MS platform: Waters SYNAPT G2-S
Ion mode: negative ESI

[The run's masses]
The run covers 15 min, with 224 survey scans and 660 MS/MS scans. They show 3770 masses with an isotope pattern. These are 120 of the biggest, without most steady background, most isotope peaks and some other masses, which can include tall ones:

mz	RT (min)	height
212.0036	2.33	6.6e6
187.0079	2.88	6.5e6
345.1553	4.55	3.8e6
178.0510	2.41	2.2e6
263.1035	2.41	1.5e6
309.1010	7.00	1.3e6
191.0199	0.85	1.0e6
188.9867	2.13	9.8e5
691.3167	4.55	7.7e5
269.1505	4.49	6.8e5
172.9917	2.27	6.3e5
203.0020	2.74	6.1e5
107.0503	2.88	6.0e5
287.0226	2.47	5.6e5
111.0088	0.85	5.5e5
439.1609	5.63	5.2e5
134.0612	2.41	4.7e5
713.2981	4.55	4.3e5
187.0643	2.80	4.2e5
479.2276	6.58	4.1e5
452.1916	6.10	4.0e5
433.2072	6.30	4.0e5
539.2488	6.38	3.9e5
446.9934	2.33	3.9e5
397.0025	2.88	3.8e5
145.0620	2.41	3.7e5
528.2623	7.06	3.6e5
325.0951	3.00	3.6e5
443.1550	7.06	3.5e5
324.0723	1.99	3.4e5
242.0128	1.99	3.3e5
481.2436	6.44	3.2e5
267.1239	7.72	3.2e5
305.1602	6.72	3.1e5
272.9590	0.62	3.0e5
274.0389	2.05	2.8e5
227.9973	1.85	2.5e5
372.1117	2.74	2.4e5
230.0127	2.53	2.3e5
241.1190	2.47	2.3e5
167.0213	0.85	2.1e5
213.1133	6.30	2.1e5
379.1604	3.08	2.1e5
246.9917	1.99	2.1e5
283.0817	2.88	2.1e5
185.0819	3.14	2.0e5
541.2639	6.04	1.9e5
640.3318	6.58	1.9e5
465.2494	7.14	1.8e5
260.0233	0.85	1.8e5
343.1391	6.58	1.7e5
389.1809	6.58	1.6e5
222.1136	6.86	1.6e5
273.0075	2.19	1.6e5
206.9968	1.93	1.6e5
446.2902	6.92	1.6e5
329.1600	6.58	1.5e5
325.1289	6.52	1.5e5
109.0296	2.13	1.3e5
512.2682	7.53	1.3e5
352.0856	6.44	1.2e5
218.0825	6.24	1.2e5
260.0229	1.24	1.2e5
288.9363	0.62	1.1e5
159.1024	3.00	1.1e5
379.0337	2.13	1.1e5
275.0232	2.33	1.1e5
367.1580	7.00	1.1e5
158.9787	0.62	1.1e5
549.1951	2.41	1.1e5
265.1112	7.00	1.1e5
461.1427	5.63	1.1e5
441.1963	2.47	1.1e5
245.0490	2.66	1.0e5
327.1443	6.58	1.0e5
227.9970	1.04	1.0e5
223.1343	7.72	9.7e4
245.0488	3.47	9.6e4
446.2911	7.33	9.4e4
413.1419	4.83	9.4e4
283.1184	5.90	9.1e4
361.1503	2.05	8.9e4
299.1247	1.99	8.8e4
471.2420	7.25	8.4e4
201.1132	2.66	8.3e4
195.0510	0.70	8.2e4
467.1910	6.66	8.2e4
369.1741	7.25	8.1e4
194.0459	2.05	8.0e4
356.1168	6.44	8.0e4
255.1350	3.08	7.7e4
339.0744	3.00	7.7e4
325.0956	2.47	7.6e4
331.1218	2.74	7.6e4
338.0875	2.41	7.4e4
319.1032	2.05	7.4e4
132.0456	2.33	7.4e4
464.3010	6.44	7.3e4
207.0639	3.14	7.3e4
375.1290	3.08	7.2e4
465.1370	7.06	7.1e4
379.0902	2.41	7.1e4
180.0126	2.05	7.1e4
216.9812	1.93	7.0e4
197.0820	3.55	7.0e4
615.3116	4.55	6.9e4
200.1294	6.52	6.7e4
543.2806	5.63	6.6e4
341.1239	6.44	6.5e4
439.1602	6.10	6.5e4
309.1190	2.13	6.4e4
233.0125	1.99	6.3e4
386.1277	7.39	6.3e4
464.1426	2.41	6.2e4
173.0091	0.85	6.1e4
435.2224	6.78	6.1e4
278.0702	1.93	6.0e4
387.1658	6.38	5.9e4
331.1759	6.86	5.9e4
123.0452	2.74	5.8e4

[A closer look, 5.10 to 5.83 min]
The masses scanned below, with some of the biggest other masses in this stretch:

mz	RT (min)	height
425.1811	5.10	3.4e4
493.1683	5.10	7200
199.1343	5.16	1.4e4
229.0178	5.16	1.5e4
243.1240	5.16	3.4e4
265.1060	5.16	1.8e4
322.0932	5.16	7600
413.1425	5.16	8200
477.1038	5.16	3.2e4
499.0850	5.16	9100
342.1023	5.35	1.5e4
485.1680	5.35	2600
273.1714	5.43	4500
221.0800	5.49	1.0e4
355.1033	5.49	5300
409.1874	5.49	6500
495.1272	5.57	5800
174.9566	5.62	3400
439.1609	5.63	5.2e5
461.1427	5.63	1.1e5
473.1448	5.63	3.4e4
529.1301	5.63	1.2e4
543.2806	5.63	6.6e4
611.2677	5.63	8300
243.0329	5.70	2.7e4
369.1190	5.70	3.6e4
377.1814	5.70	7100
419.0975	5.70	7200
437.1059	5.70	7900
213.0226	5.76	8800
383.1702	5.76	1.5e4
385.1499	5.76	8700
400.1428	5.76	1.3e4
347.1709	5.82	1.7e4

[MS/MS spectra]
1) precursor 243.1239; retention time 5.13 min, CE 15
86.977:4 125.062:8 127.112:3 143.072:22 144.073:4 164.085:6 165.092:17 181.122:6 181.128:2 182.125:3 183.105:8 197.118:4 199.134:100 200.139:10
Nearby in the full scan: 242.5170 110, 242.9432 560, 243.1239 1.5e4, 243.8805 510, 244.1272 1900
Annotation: Likely formula C12H20O5 ([M-H]-, ion C12H19O5-). Confidence 0.93.
Chance of each structure for C12H20O5 [M-H]-: 0.30 6-[5-(carboxymethyl)oxolan-2-yl]hexanoic acid, O=C(O)CCCCCC1CCC(CC(=O)O)O1; 0.70 none of these
Fragment ions: 199.134: C11H19O3- loss of CO2; 197.118: C11H17O3- loss of CH2O2; 181.122: C11H17O2- loss of CH2O3; 165.092: C10H13O2- loss of C2H6O3; 143.072: C7H11O3-; 125.062: C7H9O2-

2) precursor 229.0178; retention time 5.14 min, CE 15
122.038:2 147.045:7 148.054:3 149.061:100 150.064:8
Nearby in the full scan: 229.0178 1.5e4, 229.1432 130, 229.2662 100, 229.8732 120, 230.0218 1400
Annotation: Likely formula C9H10O5S ([M-H]-, ion C9H9O5S-). Confidence 0.99.
Chance of each structure for C9H10O5S [M-H]-: 0.31 [2-hydroxy-5-(prop-2-en-1-yl)phenyl]oxidanesulfonic acid, C=CCc1ccc(O)c(OS(=O)(=O)O)c1; 0.14 4-allylpyrocatechol sulfate, C=CCc1ccc(OS(=O)(=O)O)c(O)c1; 0.55 none of these
Fragment ions: 149.061: C9H9O2- loss of SO3; 147.045: C9H7O2- loss of H2O3S

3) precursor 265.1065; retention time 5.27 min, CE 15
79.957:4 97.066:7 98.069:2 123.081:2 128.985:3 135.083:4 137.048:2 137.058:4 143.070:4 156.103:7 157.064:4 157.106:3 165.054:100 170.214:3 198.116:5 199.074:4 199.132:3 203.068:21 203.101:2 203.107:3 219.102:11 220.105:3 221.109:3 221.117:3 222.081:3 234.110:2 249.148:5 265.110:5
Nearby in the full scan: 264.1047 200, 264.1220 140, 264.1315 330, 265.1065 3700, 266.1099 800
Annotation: Elutes with scan 1, and the two masses fit one molecule, C12H20O5, as [M-H]- there and [M+Na-2H]- here. The ion is then C12H18NaO5-.
Fragment ions: 219.102: C11H16NaO3- loss of CH2O2; 203.068: C10H12NaO3- loss of C2H6O2; 165.054: C7H10NaO3-; 97.066: C6H9O-

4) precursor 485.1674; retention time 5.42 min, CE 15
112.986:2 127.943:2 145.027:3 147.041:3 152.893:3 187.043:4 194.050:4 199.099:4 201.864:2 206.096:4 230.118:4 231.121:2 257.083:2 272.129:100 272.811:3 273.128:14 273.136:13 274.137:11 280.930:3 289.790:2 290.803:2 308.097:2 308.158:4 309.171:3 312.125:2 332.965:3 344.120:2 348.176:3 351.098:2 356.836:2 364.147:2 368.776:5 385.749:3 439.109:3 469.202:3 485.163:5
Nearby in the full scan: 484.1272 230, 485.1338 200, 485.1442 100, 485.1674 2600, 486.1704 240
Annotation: Ion formula C22H29O12-; adduct and structure open. This ion alone may not settle the call. Confidence 0.90.
Fragment ions: 485.163: C22H29O12- (precursor); 273.136: C13H21O6-; 273.128: C20H17O-; 199.099: C10H15O4-

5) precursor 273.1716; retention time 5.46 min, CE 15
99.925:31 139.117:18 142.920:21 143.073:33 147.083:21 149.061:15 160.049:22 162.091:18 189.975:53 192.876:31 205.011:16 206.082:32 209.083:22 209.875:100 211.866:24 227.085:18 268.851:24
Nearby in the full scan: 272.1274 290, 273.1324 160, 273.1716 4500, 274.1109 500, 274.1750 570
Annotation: Ion formula C14H25O5-; adduct and structure open. A better scan would help confirm this. Much of the strong signal is not assigned to this ion.

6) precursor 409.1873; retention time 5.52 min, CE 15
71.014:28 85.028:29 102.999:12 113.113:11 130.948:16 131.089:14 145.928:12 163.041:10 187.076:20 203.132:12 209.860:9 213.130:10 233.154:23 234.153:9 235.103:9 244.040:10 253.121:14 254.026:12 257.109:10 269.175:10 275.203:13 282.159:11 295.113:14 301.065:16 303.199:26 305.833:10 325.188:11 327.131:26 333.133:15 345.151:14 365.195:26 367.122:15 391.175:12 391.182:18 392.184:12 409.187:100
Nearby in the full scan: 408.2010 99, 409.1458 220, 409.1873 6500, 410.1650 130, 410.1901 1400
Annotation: Best ion formula, uncertain: C21H29O8-.

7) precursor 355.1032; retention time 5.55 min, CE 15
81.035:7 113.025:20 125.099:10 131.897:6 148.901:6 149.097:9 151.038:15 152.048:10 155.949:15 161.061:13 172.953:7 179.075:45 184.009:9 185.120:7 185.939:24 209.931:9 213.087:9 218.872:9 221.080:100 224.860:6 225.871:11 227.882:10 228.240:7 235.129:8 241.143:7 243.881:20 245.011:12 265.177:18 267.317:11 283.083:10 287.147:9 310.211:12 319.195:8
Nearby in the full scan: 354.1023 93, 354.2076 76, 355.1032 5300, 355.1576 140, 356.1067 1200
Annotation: Best ion formula, uncertain: C16H19O9-. Much of the strong signal is not assigned to this ion.

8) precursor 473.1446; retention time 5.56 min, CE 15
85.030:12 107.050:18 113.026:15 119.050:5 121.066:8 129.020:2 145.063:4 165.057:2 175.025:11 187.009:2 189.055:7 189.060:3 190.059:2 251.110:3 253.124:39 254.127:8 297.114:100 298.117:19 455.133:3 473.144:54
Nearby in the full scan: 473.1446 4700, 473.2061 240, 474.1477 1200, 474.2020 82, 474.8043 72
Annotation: Likely formula C24H26O10 ([M-H]-, ion C24H25O10-). Confidence 0.78.
Chance of each structure for C24H26O10 [M-H]-: 0.34 Enterolactone 3''-glucuronide, O=C1OCC(Cc2cccc(OC3OC(C(=O)O)C(O)C(O)C3O)c2)C1Cc1cccc(O)c1; 0.19 Enterolactone 3'-glucuronide, O=C1OCC(Cc2cccc(O)c2)C1Cc1cccc(OC2OC(C(=O)O)C(O)C(O)C2O)c1; 0.47 none of these
Fragment ions: 473.144: C24H25O10- (precursor); 297.114: C18H17O4-; 253.124: C17H17O2-; 189.055: C11H9O3-; 175.025: C6H7O6-; 121.066: C8H9O-; 119.050: C8H7O-; 107.050: C7H7O-; 85.030: C4H5O2-

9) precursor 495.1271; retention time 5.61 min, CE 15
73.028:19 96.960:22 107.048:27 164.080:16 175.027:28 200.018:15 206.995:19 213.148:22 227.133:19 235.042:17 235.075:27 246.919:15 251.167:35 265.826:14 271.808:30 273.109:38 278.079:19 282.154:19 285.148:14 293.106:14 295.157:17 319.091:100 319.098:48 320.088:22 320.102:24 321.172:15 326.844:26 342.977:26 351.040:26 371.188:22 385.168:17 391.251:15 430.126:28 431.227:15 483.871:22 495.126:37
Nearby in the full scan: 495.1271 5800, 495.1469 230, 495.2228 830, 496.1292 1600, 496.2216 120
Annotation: Comes out with scan 8, and together they fit one molecule, C24H26O10, as [M-H]- there and [M+Na-2H]- here. So this ion is probably C24H24NaO10-.

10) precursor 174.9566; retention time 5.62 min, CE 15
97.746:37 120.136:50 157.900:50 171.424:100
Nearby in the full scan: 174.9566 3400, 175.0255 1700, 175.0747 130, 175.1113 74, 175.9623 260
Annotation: Best ion formula, uncertain: CH5O6P2-. A better scan would help confirm this. Much of the strong signal is not assigned to this ion.

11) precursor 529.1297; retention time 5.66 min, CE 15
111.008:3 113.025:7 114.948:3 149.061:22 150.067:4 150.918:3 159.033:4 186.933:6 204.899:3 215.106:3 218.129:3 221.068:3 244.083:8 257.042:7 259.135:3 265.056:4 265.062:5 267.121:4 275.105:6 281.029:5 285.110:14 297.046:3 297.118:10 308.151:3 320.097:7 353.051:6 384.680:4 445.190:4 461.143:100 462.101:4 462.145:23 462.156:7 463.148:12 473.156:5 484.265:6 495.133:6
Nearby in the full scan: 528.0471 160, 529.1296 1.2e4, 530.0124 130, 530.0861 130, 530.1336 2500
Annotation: Best ion formula, uncertain: C24H26NaO12-. This ion alone may not settle the call. Confidence 0.56.
Fragment ions: 285.110: C15H18NaO4-; 275.105: C17H16NaO2-; 267.121: C12H20NaO5-; 257.042: C12H10NaO5-; 149.061: C9H9O2-; 113.025: C5H5O3-

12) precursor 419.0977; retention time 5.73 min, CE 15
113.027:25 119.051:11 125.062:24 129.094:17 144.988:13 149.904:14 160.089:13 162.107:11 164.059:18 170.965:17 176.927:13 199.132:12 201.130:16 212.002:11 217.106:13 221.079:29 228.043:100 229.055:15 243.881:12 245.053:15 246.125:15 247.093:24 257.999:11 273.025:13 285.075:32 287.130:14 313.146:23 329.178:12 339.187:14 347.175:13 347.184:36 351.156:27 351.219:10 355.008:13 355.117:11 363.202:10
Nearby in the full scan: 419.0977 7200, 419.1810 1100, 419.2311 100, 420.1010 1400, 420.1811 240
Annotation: Best ion formula, uncertain: C20H19O10-. Much of the strong signal is not assigned to this ion.

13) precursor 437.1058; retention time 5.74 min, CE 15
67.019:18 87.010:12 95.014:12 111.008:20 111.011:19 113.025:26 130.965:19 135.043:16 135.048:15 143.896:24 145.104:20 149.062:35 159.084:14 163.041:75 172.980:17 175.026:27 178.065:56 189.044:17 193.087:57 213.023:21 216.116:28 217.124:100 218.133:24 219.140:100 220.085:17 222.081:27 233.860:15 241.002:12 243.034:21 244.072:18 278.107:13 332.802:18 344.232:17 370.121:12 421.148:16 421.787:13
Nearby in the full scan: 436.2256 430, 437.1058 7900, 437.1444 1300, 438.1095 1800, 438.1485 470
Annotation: Fragments with one fitting formula: 113.025 C5H5O3-, 95.014 C5H3O2-, 87.010 C3H3O3-. Commonly read as 113.025 (hexuronic acid or hexose fragment), though other structures fit.

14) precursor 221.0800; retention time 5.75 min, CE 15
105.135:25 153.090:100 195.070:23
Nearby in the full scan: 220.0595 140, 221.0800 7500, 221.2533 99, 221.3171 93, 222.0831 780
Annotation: This mass peaks at the same time as that of scan 7, which has this ion among its fragments, so it may be a piece formed before the scan. Going by this scan only: Best ion formula, uncertain: C10H14NaO4-. This ion alone may not settle the call. Confidence 0.85.

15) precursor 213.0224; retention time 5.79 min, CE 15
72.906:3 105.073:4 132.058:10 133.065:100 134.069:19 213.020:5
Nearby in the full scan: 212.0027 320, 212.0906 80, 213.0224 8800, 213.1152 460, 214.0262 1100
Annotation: Likely formula C9H10O4S ([M-H]-, ion C9H9O4S-). Confidence 0.99. Class: Organic sulfuric acids and derivatives.
Chance of each structure for C9H10O4S [M-H]-: 0.07 (4-prop-1-enylphenyl) hydrogen sulfate, CC=Cc1ccc(OS(=O)(=O)O)cc1 (in silico); 0.04 (3-prop-2-enylphenyl) hydrogen sulfate, C=CCc1cccc(OS(=O)(=O)O)c1; 0.89 none of these
Fragment ions: 213.020: C9H9O4S- (precursor); 133.065: C9H9O- loss of SO3

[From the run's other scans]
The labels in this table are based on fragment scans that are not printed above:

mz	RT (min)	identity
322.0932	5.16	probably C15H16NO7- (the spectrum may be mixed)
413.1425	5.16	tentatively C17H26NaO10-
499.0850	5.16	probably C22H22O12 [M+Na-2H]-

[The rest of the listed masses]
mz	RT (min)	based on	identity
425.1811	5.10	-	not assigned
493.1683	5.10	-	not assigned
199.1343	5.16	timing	probably an in-source fragment of the molecule that gives 243.1240 (C12H20O5)
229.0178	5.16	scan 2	probably C9H10O5S [M-H]-
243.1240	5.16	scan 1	probably C12H20O5 [M-H]-
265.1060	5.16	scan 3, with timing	probably [M+Na-2H]- of the molecule that gives 243.1240 (C12H20O5)
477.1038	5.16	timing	probably [M-H]- of the molecule that gives 499.0850 (C22H22O12)
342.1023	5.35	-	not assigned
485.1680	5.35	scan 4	probably C22H29O12-
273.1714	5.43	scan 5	probably C14H25O5- (the spectrum may be mixed)
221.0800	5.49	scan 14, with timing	C10H14NaO4-, probably an in-source fragment of the molecule that gives 355.1033 (tentatively C16H19O9-)
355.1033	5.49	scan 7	tentatively C16H19O9- (the spectrum may be mixed)
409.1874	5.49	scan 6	tentatively C21H29O8-
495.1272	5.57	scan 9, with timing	probably [M+Na-2H]- of the molecule that gives 473.1448 (C24H26O10)
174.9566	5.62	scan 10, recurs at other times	tentatively CH5O6P2- (the spectrum may be mixed) (perhaps background, or a peak's tail)
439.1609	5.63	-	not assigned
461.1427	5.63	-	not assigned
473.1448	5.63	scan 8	probably C24H26O10 [M-H]-
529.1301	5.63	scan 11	tentatively C24H26NaO12-
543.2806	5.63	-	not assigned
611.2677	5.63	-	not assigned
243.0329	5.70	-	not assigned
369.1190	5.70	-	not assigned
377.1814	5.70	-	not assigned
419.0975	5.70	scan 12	tentatively C20H19O10- (the spectrum may be mixed)
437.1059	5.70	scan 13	not assigned
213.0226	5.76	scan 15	probably C9H10O4S [M-H]-
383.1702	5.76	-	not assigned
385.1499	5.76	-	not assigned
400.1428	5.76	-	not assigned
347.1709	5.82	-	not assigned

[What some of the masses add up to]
- At 5.16 min, 3 masses probably come from one molecule, C12H20O5: 243.1240 [M-H]-, 265.1060 [M+Na-2H]- and 199.1343 fragment.
- At 5.16 min, 2 masses probably come from one molecule, C22H22O12: 499.0850 [M+Na-2H]- and 477.1038 [M-H]-.
- At 5.63 min, 2 masses probably come from one molecule, C24H26O10: 473.1448 [M-H]- and 495.1272 [M+Na-2H]-.